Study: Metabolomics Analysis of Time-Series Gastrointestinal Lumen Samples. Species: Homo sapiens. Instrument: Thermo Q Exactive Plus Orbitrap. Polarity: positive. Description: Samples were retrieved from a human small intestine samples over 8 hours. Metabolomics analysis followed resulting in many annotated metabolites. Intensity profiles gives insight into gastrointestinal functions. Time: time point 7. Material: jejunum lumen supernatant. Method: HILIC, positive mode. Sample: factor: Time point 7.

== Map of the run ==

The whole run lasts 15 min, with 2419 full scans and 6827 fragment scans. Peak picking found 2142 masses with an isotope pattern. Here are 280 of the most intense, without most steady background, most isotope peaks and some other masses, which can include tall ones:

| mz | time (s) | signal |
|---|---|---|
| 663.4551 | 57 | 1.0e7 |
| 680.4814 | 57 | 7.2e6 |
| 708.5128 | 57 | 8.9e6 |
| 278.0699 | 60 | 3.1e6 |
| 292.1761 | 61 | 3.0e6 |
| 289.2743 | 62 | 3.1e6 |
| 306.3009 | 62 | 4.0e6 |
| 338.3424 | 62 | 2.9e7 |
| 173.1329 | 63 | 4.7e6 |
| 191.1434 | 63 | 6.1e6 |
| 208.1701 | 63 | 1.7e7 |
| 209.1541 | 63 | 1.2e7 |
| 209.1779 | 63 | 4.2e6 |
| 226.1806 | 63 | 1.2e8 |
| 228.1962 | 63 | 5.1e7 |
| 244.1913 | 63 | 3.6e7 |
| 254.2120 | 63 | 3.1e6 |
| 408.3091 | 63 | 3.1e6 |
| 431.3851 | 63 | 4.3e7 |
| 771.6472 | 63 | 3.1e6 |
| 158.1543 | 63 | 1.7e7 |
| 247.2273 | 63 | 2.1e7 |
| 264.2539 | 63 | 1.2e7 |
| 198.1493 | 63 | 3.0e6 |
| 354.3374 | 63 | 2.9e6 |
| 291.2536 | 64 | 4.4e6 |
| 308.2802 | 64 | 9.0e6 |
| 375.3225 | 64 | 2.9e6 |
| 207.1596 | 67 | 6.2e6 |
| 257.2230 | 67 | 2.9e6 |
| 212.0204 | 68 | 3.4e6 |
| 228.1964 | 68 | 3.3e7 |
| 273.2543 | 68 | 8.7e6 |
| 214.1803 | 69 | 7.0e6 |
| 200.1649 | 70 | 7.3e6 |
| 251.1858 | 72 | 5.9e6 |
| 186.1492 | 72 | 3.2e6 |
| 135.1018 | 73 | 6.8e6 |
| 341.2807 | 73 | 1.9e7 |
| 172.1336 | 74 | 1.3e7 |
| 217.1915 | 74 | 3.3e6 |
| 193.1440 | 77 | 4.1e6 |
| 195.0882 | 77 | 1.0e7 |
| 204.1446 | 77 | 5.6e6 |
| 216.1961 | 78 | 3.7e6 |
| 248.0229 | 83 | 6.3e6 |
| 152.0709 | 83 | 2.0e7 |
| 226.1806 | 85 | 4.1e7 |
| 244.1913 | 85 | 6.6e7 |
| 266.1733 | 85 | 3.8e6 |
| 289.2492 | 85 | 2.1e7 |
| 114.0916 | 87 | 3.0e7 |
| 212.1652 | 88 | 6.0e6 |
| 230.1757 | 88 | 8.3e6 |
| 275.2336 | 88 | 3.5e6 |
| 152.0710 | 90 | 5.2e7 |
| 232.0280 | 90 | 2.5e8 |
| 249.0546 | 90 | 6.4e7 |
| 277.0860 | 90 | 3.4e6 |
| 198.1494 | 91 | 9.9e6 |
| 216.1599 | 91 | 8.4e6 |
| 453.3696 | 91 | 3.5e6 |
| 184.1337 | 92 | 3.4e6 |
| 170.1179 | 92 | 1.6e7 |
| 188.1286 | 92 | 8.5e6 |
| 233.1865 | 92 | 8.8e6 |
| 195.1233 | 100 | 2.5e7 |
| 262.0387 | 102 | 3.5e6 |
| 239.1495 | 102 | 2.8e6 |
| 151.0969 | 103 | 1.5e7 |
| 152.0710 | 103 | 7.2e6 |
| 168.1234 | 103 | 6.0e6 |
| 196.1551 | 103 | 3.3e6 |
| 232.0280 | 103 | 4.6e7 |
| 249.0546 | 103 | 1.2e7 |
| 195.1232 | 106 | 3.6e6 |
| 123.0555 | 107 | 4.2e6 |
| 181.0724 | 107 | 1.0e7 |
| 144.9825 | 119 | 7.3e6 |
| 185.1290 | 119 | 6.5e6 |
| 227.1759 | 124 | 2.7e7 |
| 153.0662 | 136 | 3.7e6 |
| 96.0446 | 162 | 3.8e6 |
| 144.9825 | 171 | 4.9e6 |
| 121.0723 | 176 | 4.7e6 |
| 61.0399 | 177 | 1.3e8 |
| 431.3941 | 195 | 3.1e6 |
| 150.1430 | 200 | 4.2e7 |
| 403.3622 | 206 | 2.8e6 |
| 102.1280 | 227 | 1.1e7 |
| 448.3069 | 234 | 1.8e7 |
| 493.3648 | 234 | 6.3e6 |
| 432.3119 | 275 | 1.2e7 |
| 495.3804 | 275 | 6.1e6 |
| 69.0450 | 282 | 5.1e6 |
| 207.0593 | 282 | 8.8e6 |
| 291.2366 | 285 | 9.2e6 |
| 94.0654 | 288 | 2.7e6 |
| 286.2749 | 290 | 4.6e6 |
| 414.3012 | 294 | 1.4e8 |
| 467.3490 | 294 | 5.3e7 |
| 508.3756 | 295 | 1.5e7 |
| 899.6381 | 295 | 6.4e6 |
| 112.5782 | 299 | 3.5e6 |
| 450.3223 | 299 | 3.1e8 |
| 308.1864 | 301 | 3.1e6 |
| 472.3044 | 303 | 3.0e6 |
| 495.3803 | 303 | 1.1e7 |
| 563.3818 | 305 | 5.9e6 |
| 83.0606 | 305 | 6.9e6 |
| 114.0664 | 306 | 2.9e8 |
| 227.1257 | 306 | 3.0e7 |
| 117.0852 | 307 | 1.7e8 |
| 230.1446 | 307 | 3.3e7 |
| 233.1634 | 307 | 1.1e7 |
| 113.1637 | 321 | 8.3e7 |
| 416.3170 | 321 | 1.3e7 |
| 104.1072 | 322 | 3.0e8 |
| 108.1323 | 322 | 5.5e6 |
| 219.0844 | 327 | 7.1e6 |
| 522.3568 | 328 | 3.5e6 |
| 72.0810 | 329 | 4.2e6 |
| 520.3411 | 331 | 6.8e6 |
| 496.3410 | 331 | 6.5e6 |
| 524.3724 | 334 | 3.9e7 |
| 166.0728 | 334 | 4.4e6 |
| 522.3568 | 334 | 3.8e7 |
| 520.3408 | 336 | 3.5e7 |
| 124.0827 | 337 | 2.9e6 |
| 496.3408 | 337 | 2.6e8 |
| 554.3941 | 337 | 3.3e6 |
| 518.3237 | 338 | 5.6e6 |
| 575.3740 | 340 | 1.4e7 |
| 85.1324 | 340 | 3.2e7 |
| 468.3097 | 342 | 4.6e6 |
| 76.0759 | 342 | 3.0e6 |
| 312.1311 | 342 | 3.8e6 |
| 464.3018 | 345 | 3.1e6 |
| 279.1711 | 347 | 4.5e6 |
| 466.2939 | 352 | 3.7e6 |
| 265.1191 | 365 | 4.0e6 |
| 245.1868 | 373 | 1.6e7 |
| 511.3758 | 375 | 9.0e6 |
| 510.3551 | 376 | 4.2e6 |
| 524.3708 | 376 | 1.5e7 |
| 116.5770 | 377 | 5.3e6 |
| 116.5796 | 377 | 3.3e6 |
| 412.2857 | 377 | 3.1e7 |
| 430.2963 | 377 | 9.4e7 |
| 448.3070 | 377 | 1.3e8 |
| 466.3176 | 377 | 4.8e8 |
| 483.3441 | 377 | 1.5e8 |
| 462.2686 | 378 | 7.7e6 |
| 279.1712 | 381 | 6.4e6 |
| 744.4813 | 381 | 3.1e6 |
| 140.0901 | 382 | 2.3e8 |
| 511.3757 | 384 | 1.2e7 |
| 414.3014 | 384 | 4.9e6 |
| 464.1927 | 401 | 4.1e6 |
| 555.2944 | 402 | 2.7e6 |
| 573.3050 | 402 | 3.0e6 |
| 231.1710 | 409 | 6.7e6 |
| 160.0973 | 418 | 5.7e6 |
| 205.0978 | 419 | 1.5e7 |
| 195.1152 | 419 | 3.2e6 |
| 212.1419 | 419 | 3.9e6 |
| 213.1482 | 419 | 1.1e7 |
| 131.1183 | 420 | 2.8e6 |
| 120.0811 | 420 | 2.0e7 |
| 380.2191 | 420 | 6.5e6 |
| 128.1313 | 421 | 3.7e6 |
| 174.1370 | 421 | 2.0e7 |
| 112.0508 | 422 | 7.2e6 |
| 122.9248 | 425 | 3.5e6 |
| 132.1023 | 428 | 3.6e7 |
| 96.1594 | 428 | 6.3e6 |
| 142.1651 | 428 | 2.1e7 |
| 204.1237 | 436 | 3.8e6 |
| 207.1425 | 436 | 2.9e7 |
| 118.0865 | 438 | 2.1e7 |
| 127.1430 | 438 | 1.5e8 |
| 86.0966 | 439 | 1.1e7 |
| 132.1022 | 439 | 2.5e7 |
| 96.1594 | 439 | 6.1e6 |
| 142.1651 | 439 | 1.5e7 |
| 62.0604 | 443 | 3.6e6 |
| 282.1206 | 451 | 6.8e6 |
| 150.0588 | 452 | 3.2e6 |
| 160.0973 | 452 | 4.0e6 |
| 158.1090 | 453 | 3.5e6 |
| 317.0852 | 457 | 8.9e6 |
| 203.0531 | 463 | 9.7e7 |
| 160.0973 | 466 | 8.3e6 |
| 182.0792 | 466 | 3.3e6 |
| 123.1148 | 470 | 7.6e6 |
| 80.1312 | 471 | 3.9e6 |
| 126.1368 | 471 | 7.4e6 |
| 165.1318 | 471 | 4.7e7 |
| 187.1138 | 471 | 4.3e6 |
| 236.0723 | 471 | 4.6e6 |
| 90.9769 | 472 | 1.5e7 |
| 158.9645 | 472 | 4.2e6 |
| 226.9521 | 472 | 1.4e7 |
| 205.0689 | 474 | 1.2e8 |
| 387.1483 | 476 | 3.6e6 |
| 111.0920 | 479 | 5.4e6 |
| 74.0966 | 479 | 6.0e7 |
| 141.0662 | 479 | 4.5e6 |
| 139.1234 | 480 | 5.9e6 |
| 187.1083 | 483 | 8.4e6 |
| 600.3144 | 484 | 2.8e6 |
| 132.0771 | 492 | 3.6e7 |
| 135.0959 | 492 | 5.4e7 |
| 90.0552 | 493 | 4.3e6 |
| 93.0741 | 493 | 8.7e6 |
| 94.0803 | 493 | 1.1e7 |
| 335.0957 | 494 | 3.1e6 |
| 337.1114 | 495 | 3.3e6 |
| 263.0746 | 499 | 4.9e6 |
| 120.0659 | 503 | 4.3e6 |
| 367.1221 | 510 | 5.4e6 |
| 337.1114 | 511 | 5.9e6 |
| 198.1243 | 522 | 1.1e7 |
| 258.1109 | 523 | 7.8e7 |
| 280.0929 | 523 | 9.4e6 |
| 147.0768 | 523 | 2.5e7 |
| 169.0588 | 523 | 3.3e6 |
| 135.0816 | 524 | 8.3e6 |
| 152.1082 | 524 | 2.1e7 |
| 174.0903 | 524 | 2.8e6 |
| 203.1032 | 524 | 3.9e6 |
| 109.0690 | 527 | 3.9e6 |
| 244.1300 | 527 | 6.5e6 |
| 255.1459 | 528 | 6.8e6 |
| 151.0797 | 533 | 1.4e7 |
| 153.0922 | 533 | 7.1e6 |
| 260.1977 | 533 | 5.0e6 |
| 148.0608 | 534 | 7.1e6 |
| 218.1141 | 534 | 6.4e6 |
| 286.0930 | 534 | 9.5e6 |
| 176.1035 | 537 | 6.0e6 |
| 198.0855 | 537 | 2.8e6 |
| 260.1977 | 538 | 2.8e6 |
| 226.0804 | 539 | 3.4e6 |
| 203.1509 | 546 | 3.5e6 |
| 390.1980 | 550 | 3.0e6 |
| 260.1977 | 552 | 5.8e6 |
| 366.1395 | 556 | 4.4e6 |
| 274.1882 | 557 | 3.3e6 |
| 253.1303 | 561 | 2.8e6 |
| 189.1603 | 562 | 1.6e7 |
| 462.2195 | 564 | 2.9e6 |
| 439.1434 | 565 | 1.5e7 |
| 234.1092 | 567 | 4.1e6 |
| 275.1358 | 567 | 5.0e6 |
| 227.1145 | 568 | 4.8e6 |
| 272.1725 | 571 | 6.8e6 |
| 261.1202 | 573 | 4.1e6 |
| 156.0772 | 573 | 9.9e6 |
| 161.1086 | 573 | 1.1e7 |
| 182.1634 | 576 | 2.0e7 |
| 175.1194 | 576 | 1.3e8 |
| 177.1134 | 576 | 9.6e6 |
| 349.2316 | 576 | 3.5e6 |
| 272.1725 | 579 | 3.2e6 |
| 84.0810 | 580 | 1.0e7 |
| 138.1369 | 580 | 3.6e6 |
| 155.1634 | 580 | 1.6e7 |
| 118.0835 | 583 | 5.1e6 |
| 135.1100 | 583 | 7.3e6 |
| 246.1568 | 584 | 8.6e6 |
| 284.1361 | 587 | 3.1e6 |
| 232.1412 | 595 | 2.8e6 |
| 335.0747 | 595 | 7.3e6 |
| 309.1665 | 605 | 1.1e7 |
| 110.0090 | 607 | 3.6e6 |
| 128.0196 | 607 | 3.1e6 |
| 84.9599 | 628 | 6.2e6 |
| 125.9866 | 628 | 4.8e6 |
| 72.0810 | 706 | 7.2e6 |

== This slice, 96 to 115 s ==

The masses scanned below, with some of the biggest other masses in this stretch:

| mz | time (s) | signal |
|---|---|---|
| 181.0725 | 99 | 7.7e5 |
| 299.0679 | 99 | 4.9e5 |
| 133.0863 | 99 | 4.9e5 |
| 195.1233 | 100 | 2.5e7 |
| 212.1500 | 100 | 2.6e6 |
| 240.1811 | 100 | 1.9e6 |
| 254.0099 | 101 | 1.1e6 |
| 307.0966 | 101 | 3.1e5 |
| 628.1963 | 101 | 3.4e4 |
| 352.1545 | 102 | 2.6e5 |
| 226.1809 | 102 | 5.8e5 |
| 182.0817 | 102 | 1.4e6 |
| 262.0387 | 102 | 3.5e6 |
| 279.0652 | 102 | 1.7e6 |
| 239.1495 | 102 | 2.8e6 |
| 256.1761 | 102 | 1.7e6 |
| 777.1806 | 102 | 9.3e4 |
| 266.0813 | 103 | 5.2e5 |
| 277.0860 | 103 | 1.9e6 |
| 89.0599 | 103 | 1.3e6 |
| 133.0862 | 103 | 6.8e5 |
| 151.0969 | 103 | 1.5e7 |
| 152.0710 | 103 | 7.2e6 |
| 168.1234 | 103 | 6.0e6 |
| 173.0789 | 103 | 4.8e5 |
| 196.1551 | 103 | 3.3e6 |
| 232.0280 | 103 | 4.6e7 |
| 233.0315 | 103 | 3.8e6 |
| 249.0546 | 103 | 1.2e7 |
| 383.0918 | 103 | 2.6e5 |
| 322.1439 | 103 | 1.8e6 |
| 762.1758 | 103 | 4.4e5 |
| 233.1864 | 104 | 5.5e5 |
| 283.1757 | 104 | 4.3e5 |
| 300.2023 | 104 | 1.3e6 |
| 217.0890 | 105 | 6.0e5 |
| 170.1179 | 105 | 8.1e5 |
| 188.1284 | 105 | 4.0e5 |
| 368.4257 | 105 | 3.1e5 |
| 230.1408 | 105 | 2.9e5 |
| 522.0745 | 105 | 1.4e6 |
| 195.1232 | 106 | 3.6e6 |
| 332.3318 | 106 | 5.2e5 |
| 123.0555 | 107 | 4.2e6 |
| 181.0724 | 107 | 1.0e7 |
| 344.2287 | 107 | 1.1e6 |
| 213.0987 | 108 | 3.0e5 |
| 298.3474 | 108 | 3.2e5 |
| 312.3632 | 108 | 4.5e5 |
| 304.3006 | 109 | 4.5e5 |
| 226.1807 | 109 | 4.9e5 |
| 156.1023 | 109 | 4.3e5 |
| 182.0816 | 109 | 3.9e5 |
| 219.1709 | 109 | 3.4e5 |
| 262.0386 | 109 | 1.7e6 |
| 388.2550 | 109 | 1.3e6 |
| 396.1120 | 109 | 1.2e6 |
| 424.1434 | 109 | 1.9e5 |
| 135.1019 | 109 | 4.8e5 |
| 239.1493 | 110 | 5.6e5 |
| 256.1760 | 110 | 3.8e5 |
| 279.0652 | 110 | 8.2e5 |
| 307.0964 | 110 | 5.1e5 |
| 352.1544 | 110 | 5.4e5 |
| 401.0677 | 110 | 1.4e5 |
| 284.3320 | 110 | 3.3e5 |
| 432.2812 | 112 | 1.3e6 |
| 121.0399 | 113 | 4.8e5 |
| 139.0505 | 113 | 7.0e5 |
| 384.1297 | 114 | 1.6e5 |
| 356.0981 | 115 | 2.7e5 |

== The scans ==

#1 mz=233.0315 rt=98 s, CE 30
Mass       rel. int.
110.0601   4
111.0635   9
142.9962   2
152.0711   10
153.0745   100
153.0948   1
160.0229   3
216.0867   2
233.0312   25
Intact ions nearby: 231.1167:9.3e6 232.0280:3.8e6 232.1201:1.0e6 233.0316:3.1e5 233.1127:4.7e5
Ion formula C8H10NO5S+; adduct and structure open. The selected precursor is its M+1 isotope peak. The spectrum may be mixed.

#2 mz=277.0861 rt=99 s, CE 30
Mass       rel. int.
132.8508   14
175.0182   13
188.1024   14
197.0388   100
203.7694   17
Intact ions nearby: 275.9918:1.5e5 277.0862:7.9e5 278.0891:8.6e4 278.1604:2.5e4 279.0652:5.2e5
Formula candidates: C18H13O3+ 0.19.

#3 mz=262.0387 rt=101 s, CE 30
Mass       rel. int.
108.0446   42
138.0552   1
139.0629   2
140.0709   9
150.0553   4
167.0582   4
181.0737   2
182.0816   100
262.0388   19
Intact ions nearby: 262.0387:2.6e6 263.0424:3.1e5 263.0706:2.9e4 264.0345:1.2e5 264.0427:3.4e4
Ion C9H12NO6S+, likely [M+H]+ of C9H11NO6S; structure open. Confidence 1.00.
Peak formulas, by exact mass:
- m/z 262.0388 C9H12NO6S+ (precursor)
- m/z 182.0816 C9H12NO3+ loss of SO3
- m/z 150.0553 C8H8NO2+ loss of CH4O4S
- m/z 140.0709 C7H10NO2+ loss of C2H2O4S
- m/z 108.0446 C6H6NO+ loss of C3H6O5S
Chance of each structure for C9H11NO6S [M+H]+:
- 44% (4-acetamido-2-methoxyphenyl) hydrogen sulfate, COc1cc(NC(C)=O)ccc1OS(=O)(=O)O
- 8% COc1ccc(NC(C)=O)cc1OS(=O)(=O)O (in silico)
- 48% other

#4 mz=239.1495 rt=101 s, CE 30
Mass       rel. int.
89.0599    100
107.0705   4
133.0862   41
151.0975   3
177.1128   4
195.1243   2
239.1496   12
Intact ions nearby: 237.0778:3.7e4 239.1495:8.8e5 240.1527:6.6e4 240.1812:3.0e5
Ion formula C10H23O6+; adduct and structure open. Confidence 1.00.
Peak formulas, by exact mass:
- m/z 239.1496 C10H23O6+ (precursor)
- m/z 177.1128 C8H17O4+ loss of C2H6O2
- m/z 133.0862 C6H13O3+ loss of C4H10O3
- m/z 107.0705 C4H11O3+ loss of C6H12O3
- m/z 89.0599 C4H9O2+ loss of C6H14O4

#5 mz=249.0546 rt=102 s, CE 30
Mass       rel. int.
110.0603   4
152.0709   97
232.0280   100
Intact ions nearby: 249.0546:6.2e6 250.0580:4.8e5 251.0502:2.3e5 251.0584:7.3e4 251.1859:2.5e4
Paracetamol sulfate, CC(=O)Nc1ccc(OS(=O)(=O)O)cc1; C8H9NO5S, [M+NH4]+. No standard was run. Confidence 0.96.
Peak formulas, by exact mass:
- m/z 232.0280 C8H10NO5S+ loss of NH3
- m/z 152.0709 C8H10NO2+ (*Oc1ccc(NC(C)=O)cc1)
Chance of each structure for C8H9NO5S [M+NH4]+:
- 96% Paracetamol sulfate, CC(=O)Nc1ccc(OS(=O)(=O)O)cc1
- 4% other

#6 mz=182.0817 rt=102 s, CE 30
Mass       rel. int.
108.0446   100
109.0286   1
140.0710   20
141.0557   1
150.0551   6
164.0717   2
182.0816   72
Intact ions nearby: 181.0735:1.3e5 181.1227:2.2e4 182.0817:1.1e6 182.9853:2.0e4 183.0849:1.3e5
Elutes with scan 3, which has this ion among its fragments, so it may be a piece formed before the scan. Without that clue: Ion formula C9H12NO3+; adduct and structure open. Confidence 1.00.
Peak formulas, by exact mass:
- m/z 182.0816 C9H12NO3+ (precursor)
- m/z 150.0551 C8H8NO2+ loss of CH4O
- m/z 140.0710 C7H10NO2+ loss of C2H2O
- m/z 108.0446 C6H6NO+ loss of C3H6O2

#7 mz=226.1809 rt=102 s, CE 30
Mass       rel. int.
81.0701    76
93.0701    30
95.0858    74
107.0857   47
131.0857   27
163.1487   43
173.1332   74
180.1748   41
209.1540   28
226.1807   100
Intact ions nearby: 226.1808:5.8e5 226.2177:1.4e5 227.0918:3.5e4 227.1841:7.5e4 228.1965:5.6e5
Ion formula C13H24NO2+; adduct and structure open. Confidence 1.00.
Peak formulas, by exact mass:
- m/z 226.1807 C13H24NO2+ (precursor)
- m/z 209.1540 C13H21O2+ loss of NH3
- m/z 180.1748 C12H22N+ loss of CH2O2
- m/z 173.1332 C13H17+ loss of 2 H2O + NH3
- m/z 163.1487 C12H19+ loss of CH5NO2
- m/z 131.0857 C10H11+
- m/z 107.0857 C8H11+ loss of C5H13NO2
- m/z 95.0858 C7H11+ loss of C6H13NO2
- m/z 93.0701 C7H9+ loss of C6H15NO2
- m/z 81.0701 C6H9+ loss of C7H15NO2

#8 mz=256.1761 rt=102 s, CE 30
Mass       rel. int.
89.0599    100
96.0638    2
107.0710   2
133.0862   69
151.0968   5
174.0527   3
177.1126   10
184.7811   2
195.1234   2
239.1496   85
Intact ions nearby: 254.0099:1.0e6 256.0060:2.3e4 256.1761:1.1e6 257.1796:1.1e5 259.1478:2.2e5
pentaethylene glycol, OCCOCCOCCOCCOCCO; C10H22O6, [M+NH4]+. No standard was run. Confidence 0.91. Class: Organooxygen compounds.
Peak formulas, by exact mass:
- m/z 239.1496 C10H23O6+ loss of NH3
- m/z 177.1126 C8H17O4+ (*CCOCCOCCOCCO)
- m/z 151.0968 C6H15O4+ (*OCCOCCOCCO)
- m/z 133.0862 C6H13O3+ (*CCOCCOCCO)
- m/z 89.0599 C4H9O2+ (*CCOCCO)
Chance of each structure for C10H22O6 [M+NH4]+:
- 91% pentaethylene glycol, OCCOCCOCCOCCOCCO
- 9% other

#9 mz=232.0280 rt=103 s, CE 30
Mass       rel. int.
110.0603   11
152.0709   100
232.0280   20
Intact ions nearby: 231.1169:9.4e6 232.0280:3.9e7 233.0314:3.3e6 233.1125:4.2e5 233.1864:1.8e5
Comes out with scan 5, and together they fit one molecule, C8H9NO5S, as [M+NH4]+ there and [M+H]+ here. Paracetamol sulfate, CC(=O)Nc1ccc(OS(=O)(=O)O)cc1; C8H9NO5S, [M+H]+. No standard was run. Confidence 0.91. Class: Organic sulfuric acids and derivatives.
Peak formulas, by exact mass:
- m/z 232.0280 C8H10NO5S+ (precursor)
- m/z 152.0709 C8H10NO2+ (*Oc1ccc(NC(C)=O)cc1)
- m/z 110.0603 C6H8NO+ loss of C2H2O4S
Chance of each structure for C8H9NO5S [M+H]+:
- 91% Paracetamol sulfate, CC(=O)Nc1ccc(OS(=O)(=O)O)cc1
- 9% other

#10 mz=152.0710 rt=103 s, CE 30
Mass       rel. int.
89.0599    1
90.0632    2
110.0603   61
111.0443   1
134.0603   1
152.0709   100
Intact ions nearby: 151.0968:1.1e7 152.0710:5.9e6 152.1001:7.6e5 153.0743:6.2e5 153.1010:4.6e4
Elutes with scan 5, whose fragments include this mass, so it may be a piece formed before the scan. Without that clue: Ion formula C8H10NO2+; adduct and structure open. May be an in-source fragment. Confidence 1.00.
Peak formulas, by exact mass:
- m/z 152.0709 C8H10NO2+ (precursor)
- m/z 110.0603 C6H8NO+ loss of C2H2O

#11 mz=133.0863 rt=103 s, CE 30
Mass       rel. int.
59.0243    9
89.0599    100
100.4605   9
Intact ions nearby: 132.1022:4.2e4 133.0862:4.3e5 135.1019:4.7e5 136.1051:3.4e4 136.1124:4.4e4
Elutes with scan 8, which has this ion among its fragments, so it may be a piece broken off in the ion source. Going by this scan only: Ion C6H13O3+, likely [M+H]+ of C6H12O3; structure open. A better scan would help confirm this. Confidence 0.77.
Peak formulas, by exact mass:
- m/z 89.0599 C4H9O2+ loss of C2H4O
Chance of each structure for C6H12O3 [M+H]+:
- 34% Paraldehyde, CC1OC(C)OC(C)O1
- 66% other

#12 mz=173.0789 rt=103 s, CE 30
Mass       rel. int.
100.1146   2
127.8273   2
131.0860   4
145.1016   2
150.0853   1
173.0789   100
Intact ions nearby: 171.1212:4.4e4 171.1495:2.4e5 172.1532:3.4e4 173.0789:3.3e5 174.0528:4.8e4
Ion formula C6H14NaO4+; adduct and structure open. Another ion of the same compound would help confirm this.

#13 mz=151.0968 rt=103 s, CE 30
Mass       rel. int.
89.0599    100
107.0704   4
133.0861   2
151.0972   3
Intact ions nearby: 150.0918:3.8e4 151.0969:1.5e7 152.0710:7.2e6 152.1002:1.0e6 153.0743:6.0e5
Comes out with scan 12, and together they fit one molecule, C6H14O4, as [M+Na]+ there and [M+H]+ here. [M+H]+ of C6H14O4, probably Triethylene glycol, OCCOCCOCCO. Confidence 0.81.
Peak formulas, by exact mass:
- m/z 151.0972 C6H15O4+ (precursor)
- m/z 89.0599 C4H9O2+ (*CCOCCO)
Chance of each structure for C6H14O4 [M+H]+:
- 81% Triethylene glycol, OCCOCCOCCO
- 19% other

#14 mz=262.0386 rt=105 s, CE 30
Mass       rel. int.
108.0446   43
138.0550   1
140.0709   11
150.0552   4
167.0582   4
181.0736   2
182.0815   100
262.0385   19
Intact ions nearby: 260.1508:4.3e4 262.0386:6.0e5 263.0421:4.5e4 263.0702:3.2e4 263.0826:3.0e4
Ion C9H12NO6S+, likely [M+H]+ of C9H11NO6S; structure open. Confidence 1.00.
Peak formulas, by exact mass:
- m/z 262.0385 C9H12NO6S+ (precursor)
- m/z 182.0815 C9H12NO3+ loss of SO3
- m/z 140.0709 C7H10NO2+ loss of C2H2O4S
- m/z 108.0446 C6H6NO+ loss of C3H6O5S
Chance of each structure for C9H11NO6S [M+H]+:
- 44% (4-acetamido-2-methoxyphenyl) hydrogen sulfate, COc1cc(NC(C)=O)ccc1OS(=O)(=O)O
- 8% COc1ccc(NC(C)=O)cc1OS(=O)(=O)O (in silico)
- 48% other

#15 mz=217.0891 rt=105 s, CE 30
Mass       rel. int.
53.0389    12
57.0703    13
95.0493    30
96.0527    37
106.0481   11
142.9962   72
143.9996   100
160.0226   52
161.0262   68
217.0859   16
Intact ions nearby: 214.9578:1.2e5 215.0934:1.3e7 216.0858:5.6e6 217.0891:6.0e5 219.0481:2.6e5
Likely magnesium adduct ion: MgC4H16N3O4Na+. Confidence 0.55.

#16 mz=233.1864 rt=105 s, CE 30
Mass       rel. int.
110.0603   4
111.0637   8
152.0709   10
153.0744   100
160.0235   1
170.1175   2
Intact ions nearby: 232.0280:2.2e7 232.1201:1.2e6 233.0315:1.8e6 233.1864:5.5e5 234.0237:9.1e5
Ion formula probably C11H25N2O3+. A better scan would help confirm this. Much of the strong signal is not assigned to this ion. The spectrum may be mixed.

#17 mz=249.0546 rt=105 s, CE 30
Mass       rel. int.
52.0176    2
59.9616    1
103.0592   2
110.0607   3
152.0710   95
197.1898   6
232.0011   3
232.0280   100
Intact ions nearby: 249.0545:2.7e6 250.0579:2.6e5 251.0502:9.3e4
Paracetamol sulfate, CC(=O)Nc1ccc(OS(=O)(=O)O)cc1; C8H9NO5S, [M+NH4]+. No standard was run. Confidence 0.96.
Peak formulas, by exact mass:
- m/z 232.0280 C8H10NO5S+ loss of NH3
- m/z 152.0710 C8H10NO2+ (*Oc1ccc(NC(C)=O)cc1)
Chance of each structure for C8H9NO5S [M+NH4]+:
- 96% Paracetamol sulfate, CC(=O)Nc1ccc(OS(=O)(=O)O)cc1
- 4% other

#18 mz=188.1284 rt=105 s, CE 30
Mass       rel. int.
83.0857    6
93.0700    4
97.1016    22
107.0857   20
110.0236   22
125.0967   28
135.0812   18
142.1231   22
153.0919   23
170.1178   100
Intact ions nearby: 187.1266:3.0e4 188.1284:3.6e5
Tentatively 9-amino-9-oxononanoic acid, NC(=O)CCCCCCCC(=O)O (C9H17NO3, [M+H]+). Confidence 0.52.
Peak formulas, by exact mass:
- m/z 170.1178 C9H16NO2+ loss of H2O
- m/z 153.0919 C9H13O2+ loss of H2O + NH3
- m/z 142.1231 C8H16NO+ loss of CH2O2
- m/z 135.0812 C9H11O+ loss of 2 H2O + NH3
- m/z 125.0967 C8H13O+ loss of CH5NO2
- m/z 107.0857 C8H11+
- m/z 97.1016 C7H13+ loss of C2H5NO3
- m/z 93.0700 C7H9+
- m/z 83.0857 C6H11+ loss of C3H7NO3
Chance of each structure for C9H17NO3 [M+H]+:
- 52% 9-amino-9-oxononanoic acid, NC(=O)CCCCCCCC(=O)O
- 7% 8-amino-7-oxononanoic acid, CC(N)C(=O)CCCCCC(=O)O
- 5% 8-amino-2-methyl-8-oxooctanoic acid, CC(CCCCCC(N)=O)C(=O)O
- 36% other

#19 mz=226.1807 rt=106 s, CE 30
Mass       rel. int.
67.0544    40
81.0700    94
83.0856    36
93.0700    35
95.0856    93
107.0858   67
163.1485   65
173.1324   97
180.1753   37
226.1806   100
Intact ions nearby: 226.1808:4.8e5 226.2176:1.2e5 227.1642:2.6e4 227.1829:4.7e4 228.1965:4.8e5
Ion formula C13H24NO2+; adduct and structure open. Confidence 1.00.
Peak formulas, by exact mass:
- m/z 226.1806 C13H24NO2+ (precursor)
- m/z 180.1753 C12H22N+ loss of CH2O2
- m/z 173.1324 C13H17+ loss of 2 H2O + NH3
- m/z 163.1485 C12H19+ loss of CH5NO2
- m/z 107.0858 C8H11+ loss of C5H13NO2
- m/z 95.0856 C7H11+ loss of C6H13NO2
- m/z 93.0700 C7H9+ loss of C6H15NO2
- m/z 83.0856 C6H11+ loss of C7H13NO2
- m/z 81.0700 C6H9+ loss of C7H15NO2
- m/z 67.0544 C5H7+ loss of C8H17NO2

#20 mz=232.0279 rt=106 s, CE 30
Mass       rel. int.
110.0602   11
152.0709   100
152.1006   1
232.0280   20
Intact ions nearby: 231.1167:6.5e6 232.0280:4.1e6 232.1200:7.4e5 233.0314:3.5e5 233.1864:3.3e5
Comes out with scan 5, and together they fit one molecule, C8H9NO5S, as [M+NH4]+ there and [M+H]+ here. Paracetamol sulfate, CC(=O)Nc1ccc(OS(=O)(=O)O)cc1; C8H9NO5S, [M+H]+. No standard was run. Confidence 0.91.
Peak formulas, by exact mass:
- m/z 232.0280 C8H10NO5S+ (precursor)
- m/z 152.0709 C8H10NO2+ (*Oc1ccc(NC(C)=O)cc1)
- m/z 110.0602 C6H8NO+ loss of C2H2O4S
Chance of each structure for C8H9NO5S [M+H]+:
- 91% Paracetamol sulfate, CC(=O)Nc1ccc(OS(=O)(=O)O)cc1
- 9% other

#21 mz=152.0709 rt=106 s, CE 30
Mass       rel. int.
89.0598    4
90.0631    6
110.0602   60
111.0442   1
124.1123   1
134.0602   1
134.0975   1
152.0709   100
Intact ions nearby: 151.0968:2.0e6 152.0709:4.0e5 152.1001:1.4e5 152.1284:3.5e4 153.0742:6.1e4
Appears at about the same time as scan 5, whose fragments include this mass, so it may be a piece formed before the scan. From this scan alone: Ion formula C8H10NO2+; adduct and structure open. May be an in-source fragment. Confidence 1.00.
Peak formulas, by exact mass:
- m/z 152.0709 C8H10NO2+ (precursor)
- m/z 110.0602 C6H8NO+ loss of C2H2O

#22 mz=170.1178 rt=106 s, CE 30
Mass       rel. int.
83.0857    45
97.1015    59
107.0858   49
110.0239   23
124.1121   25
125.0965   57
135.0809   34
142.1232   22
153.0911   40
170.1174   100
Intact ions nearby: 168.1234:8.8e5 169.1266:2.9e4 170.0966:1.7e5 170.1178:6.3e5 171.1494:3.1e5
Comes out with scan 18, and together they fit one molecule, C9H17NO3, as [M+H]+ there and [M+H-H2O]+ here. So this ion is probably C9H16NO2+.
Peak formulas, by exact mass:
- m/z 170.1174 C9H16NO2+ (precursor)
- m/z 153.0911 C9H13O2+ loss of NH3
- m/z 142.1232 C8H16NO+ loss of CO
- m/z 135.0809 C9H11O+ loss of H2O + NH3
- m/z 125.0965 C8H13O+ loss of CH3NO
- m/z 124.1121 C8H14N+ loss of CH2O2
- m/z 107.0858 C8H11+ loss of CH5NO2
- m/z 97.1015 C7H13+ loss of C2H3NO2
- m/z 83.0857 C6H11+ loss of C3H5NO2

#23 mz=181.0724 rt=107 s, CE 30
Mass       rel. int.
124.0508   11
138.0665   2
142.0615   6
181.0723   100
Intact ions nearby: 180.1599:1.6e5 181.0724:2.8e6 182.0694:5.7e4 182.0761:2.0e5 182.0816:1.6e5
[M+H]+ of C7H8N4O2, probably Theophylline, Cn1c(=O)c2[nH]cnc2n(C)c1=O. Confidence 0.75.
Peak formulas, by exact mass:
- m/z 181.0723 C7H9N4O2+ (precursor)
- m/z 142.0615 C5H8N3O2+ loss of C2HN
- m/z 138.0665 C6H8N3O+ loss of HNCO
- m/z 124.0508 C5H6N3O+ loss of C2H3NO
Chance of each structure for C7H8N4O2 [M+H]+:
- 75% Theophylline, Cn1c(=O)c2[nH]cnc2n(C)c1=O
- 9% Paraxanthine, Cn1c(O)nc2ncn(C)c2c1=O
- 4% 1,9-dimethyl-3H-purine-2,6-dione, Cn1c(=O)[nH]c2c(ncn2C)c1=O
- 12% other

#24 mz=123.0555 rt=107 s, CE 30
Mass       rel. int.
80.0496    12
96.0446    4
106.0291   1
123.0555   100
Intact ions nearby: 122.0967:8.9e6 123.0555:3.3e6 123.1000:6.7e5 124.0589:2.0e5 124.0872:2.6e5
[M+H]+ of C6H6N2O, probably Nicotinamide, NC(=O)c1cccnc1. Confidence 0.88. Class: Pyridines and derivatives.
Peak formulas, by exact mass:
- m/z 123.0555 C6H7N2O+ (precursor)
- m/z 106.0291 C6H4NO+ loss of NH3
- m/z 96.0446 C5H6NO+ loss of HCN
- m/z 80.0496 C5H6N+ loss of HNCO
Chance of each structure for C6H6N2O [M+H]+:
- 88% Nicotinamide, NC(=O)c1cccnc1
- 12% other

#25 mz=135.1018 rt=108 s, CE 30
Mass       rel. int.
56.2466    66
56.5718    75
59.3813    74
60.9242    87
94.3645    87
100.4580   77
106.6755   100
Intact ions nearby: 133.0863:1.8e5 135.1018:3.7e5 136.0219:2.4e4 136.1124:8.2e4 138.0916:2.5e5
Ion formula probably C6H15O3+. A better scan would help confirm this. Much of the strong signal is not assigned to this ion.

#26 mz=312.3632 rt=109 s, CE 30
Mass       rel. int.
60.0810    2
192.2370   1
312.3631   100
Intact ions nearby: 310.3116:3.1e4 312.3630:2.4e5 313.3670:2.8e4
Ion formula probably C21H46N+. A better scan would help confirm this. Confidence 0.79.
Peak formulas, by exact mass:
- m/z 312.3631 C21H46N+ (precursor)
- m/z 60.0810 C3H10N+
Chance of each structure for C21H46N [M]+:
- 16% trimethyl(octadecyl)azanium, CCCCCCCCCCCCCCCCCC[N+](C)(C)C
- 84% other

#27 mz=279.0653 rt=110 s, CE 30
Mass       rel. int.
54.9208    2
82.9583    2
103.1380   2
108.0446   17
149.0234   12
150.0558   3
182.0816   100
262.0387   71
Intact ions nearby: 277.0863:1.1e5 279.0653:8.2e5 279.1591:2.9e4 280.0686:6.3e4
Ion C9H15N2O6S+, likely [M+NH4]+ of C9H11NO6S; structure open. Confidence 1.00.
Peak formulas, by exact mass:
- m/z 262.0387 C9H12NO6S+ loss of NH3
- m/z 182.0816 C9H12NO3+ loss of H3NO3S
- m/z 149.0234 C8H5O3+
- m/z 108.0446 C6H6NO+ loss of C3H9NO5S
Chance of each structure for C9H11NO6S [M+NH4]+:
- 21% (4-acetamido-2-methoxyphenyl) hydrogen sulfate, COc1cc(NC(C)=O)ccc1OS(=O)(=O)O
- 9% COc1ccc(NC(C)=O)cc1OS(=O)(=O)O (in silico)
- 4% 2-methoxyacetaminophen sulfate, COc1cc(OS(=O)(=O)O)ccc1NC(C)=O
- 66% other

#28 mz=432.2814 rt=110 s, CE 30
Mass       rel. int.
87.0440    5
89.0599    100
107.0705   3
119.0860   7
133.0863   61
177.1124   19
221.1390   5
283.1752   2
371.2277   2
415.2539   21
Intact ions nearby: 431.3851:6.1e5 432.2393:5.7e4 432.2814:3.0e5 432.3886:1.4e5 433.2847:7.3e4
[M+NH4]+ of C18H38O10, probably Nonaethylene glycol, OCCOCCOCCOCCOCCOCCOCCOCCOCCO. Confidence 0.88.
Peak formulas, by exact mass:
- m/z 415.2539 C18H39O10+ loss of NH3
- m/z 221.1390 C10H21O5+ (*CCOCCOCCOCCOCCO)
- m/z 177.1124 C8H17O4+ (*CCOCCOCCOCCO)
- m/z 133.0863 C6H13O3+ (*CCOCCOCCO)
- m/z 119.0860 C9H11+
- m/z 89.0599 C4H9O2+ (*CCOCCO)
- m/z 87.0440 C4H7O2+
Chance of each structure for C18H38O10 [M+NH4]+:
- 88% Nonaethylene glycol, OCCOCCOCCOCCOCCOCCOCCOCCOCCO
- 12% other

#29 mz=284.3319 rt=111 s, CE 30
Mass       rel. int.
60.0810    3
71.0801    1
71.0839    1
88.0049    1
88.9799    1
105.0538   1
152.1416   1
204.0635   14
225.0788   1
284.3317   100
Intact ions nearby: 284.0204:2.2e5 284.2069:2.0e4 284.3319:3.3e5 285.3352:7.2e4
Ion formula probably C19H42N+.

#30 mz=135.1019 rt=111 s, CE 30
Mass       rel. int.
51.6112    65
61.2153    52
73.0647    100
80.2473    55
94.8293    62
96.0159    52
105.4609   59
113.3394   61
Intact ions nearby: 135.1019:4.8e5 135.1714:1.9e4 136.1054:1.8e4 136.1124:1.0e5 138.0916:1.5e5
Ion formula C6H15O3+; adduct and structure open. A better scan would help confirm this. Much of the strong signal is not assigned to this ion.

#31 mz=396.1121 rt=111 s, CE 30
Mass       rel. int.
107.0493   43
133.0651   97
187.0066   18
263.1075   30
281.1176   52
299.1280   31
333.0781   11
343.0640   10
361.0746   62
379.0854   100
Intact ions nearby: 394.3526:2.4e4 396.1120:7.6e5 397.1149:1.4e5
[M+NH4]+ of C18H18O7S; a weak lead is Enterolactone 3''-sulfate, O=C1OCC(Cc2cccc(OS(=O)(=O)O)c2)C1Cc1cccc(O)c1 or something close to it. Confidence 0.53.
Peak formulas, by exact mass:
- m/z 379.0854 C18H19O7S+ loss of NH3
- m/z 361.0746 C18H17O6S+ loss of H2O + NH3
- m/z 343.0640 C18H15O5S+ loss of 2 H2O + NH3
- m/z 299.1280 C18H19O4+ loss of H3NO3S
- m/z 187.0066 C7H7O4S+
- m/z 133.0651 C9H9O+
- m/z 107.0493 C7H7O+

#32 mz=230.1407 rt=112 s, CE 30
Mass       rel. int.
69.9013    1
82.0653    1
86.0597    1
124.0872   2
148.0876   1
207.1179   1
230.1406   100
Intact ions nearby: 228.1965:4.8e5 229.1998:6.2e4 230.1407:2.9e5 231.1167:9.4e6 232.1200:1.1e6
Ion formula C12H16N5+; adduct and structure open. A better scan would help confirm this. Confidence 0.92.
Peak formulas, by exact mass:
- m/z 230.1406 C12H16N5+ (precursor)
- m/z 148.0876 C8H10N3+ loss of C4H6N2
- m/z 124.0872 C6H10N3+ loss of C6H6N2
- m/z 82.0653 C5H8N+ loss of C7H8N4

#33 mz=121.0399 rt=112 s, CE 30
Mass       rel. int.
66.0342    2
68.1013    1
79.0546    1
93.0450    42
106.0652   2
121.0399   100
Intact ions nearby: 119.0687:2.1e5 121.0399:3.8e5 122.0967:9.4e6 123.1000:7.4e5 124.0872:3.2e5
Ion formula C6H5N2O+; adduct and structure open. Confidence 0.98.
Peak formulas, by exact mass:
- m/z 121.0399 C6H5N2O+ (precursor)
- m/z 93.0450 C5H5N2+ loss of CO
- m/z 66.0342 C4H4N+ loss of C2HNO

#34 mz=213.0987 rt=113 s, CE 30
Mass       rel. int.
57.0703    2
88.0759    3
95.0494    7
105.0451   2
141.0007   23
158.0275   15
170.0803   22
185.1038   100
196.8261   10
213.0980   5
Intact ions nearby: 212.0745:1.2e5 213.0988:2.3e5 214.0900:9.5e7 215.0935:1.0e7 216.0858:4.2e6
Neutral losses: CO to 185.1038. Fragments with one fitting formula: 95.0494 C6H7O+.

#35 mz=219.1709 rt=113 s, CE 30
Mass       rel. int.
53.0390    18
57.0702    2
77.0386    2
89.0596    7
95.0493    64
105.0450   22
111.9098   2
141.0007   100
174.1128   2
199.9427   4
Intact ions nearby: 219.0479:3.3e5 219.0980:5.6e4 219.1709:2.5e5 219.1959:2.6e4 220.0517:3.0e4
Fragments with one fitting formula: 89.0596 C4H9O2+, 53.0390 C4H5+. The spectrum may be mixed.

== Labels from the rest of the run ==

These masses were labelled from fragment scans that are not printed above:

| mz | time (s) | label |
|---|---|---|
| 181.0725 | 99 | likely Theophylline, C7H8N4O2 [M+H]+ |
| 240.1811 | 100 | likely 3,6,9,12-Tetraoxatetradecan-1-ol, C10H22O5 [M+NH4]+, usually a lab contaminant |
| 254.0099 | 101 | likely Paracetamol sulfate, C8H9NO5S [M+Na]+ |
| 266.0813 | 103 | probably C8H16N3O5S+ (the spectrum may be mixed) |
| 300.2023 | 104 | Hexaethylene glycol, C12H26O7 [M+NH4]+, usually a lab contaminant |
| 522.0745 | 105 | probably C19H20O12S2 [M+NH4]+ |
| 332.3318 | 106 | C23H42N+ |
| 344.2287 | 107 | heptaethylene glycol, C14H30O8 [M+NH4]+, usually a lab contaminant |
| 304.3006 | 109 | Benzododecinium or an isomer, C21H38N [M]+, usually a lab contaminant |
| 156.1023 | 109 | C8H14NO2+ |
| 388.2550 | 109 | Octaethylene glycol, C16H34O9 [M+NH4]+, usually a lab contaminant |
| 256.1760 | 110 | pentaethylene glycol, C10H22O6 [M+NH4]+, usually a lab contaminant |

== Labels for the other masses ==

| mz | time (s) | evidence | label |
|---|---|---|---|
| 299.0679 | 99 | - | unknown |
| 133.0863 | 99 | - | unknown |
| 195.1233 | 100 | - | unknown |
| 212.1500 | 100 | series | likely an ethoxylated polymer, in a series with steps of C2H4O |
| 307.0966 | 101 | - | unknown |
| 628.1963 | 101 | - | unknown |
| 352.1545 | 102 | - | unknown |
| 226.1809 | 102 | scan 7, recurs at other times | C13H24NO2+ (perhaps background, or a peak's tail) |
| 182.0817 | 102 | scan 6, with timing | C9H12NO3+, probably an in-source fragment of the molecule that gives 262.0387 (C9H11NO6S) |
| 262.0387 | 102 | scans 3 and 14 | probably C9H11NO6S [M+H]+ |
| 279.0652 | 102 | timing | probably [M+NH4]+ of the molecule that gives 262.0387 (C9H11NO6S) |
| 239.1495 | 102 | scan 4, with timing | probably [M+H]+ of the molecule that gives 256.1761 (pentaethylene glycol), usually a lab contaminant |
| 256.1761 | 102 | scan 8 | pentaethylene glycol, C10H22O6 [M+NH4]+, usually a lab contaminant |
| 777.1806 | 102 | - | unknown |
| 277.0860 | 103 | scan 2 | unknown |
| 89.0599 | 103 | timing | probably an in-source fragment of the molecule that gives 151.0969 (likely Triethylene glycol), usually a lab contaminant |
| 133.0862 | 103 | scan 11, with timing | probably [M+H-H2O]+ of the molecule that gives 151.0969 (likely Triethylene glycol), usually a lab contaminant |
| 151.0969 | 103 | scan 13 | likely Triethylene glycol, C6H14O4 [M+H]+, usually a lab contaminant |
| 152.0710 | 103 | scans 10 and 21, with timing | C8H10NO2+, probably an in-source fragment of the molecule that gives 232.0280 (Paracetamol sulfate) |
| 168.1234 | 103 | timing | probably [M+NH4]+ of the molecule that gives 151.0969 (likely Triethylene glycol), usually a lab contaminant |
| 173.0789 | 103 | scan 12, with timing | probably [M+Na]+ of the molecule that gives 151.0969 (likely Triethylene glycol), usually a lab contaminant |
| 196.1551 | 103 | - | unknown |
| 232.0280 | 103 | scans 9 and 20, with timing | Paracetamol sulfate, C8H9NO5S [M+H]+, though it may just be [M+H-NH3]+ of the molecule that gives 266.0813 (C8H12N2O5S) |
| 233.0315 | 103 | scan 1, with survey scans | probably an isotope peak of 232.0280 |
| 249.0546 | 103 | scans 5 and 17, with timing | probably [M+NH4]+ of the molecule that gives 232.0280 (Paracetamol sulfate) |
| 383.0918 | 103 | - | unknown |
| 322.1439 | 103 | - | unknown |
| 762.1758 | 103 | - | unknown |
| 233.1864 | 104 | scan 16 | tentatively C11H25N2O3+ (the spectrum may be mixed) |
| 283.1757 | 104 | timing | probably [M+H]+ of the molecule that gives 300.2023 (Hexaethylene glycol), usually a lab contaminant |
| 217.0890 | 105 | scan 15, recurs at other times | probably a magnesium adduct ion (perhaps background, or a peak's tail) |
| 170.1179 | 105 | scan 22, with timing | probably [M+H-H2O]+ of the molecule that gives 188.1284 (tentatively 9-amino-9-oxononanoic acid) |
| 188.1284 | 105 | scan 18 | tentatively 9-amino-9-oxononanoic acid, C9H17NO3 [M+H]+ |
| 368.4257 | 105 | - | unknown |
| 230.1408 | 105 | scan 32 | probably C12H16N5+ |
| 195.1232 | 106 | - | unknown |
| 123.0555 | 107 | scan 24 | likely Nicotinamide, C6H6N2O [M+H]+ |
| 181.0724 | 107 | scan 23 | likely Theophylline, C7H8N4O2 [M+H]+ |
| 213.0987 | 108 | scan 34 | unknown |
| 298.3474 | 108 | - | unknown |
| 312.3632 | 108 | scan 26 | tentatively C21H46N+ |
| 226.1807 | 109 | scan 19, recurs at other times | C13H24NO2+ (perhaps background, or a peak's tail) |
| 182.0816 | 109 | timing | probably an in-source fragment of the molecule that gives 279.0652 (C9H11NO6S) |
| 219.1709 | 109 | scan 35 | unknown |
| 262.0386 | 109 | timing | probably [M+H]+ of the molecule that gives 279.0652 (C9H11NO6S) |
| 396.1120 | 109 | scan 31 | tentatively Enterolactone 3''-sulfate or an isomer, C18H18O7S [M+NH4]+ |
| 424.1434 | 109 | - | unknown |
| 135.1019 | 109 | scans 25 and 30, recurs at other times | tentatively C6H15O3+ (the spectrum may be mixed) (perhaps background, or a peak's tail) |
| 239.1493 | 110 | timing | probably [M+H]+ of the molecule that gives 256.1760 (pentaethylene glycol), usually a lab contaminant |
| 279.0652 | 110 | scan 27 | probably C9H11NO6S [M+NH4]+ |
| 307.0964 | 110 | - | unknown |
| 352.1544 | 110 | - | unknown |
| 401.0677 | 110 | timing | probably [M+Na]+ of the molecule that gives 396.1120 (tentatively Enterolactone 3''-sulfate or an isomer) |
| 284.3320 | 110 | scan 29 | tentatively C19H42N+ |
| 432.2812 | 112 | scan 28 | likely Nonaethylene glycol, C18H38O10 [M+NH4]+, usually a lab contaminant |
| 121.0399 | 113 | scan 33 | C6H5N2O+ |
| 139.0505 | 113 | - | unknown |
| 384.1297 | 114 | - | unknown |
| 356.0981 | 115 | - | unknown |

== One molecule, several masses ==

- At 102 s, 3 masses probably come from one molecule, C9H11NO6S: 262.0387 [M+H]+, 279.0652 [M+NH4]+ and 182.0817 fragment.
- At 102 s, 2 masses probably come from one molecule, pentaethylene glycol (C10H22O6), usually a lab contaminant: 256.1761 [M+NH4]+ and 239.1495 [M+H]+.
- At 103 s, 3 masses probably come from one molecule, Paracetamol sulfate (C8H9NO5S): 232.0280 [M+H]+, 249.0546 [M+NH4]+ and 152.0710 fragment.
- At 103 s, 5 masses probably come from one molecule, likely Triethylene glycol (C6H14O4), usually a lab contaminant: 151.0969 [M+H]+, 173.0789 [M+Na]+, 168.1234 [M+NH4]+, 133.0862 [M+H-H2O]+ and 89.0599 fragment.
- At 104 s, 2 masses probably come from one molecule, Hexaethylene glycol (C12H26O7), usually a lab contaminant: 300.2023 [M+NH4]+ and 283.1757 [M+H]+.
- At 105 s, 2 masses probably come from one molecule, tentatively 9-amino-9-oxononanoic acid (C9H17NO3): 188.1284 [M+H]+ and 170.1179 [M+H-H2O]+.
- At 109 s, 2 masses probably come from one molecule, tentatively Enterolactone 3''-sulfate or an isomer (C18H18O7S): 396.1120 [M+NH4]+ and 401.0677 [M+Na]+.
- At 110 s, 2 masses probably come from one molecule, pentaethylene glycol (C10H22O6), usually a lab contaminant: 256.1760 [M+NH4]+ and 239.1493 [M+H]+.
- At 110 s, 3 masses probably come from one molecule, C9H11NO6S: 279.0652 [M+NH4]+, 262.0386 [M+H]+ and 182.0816 fragment.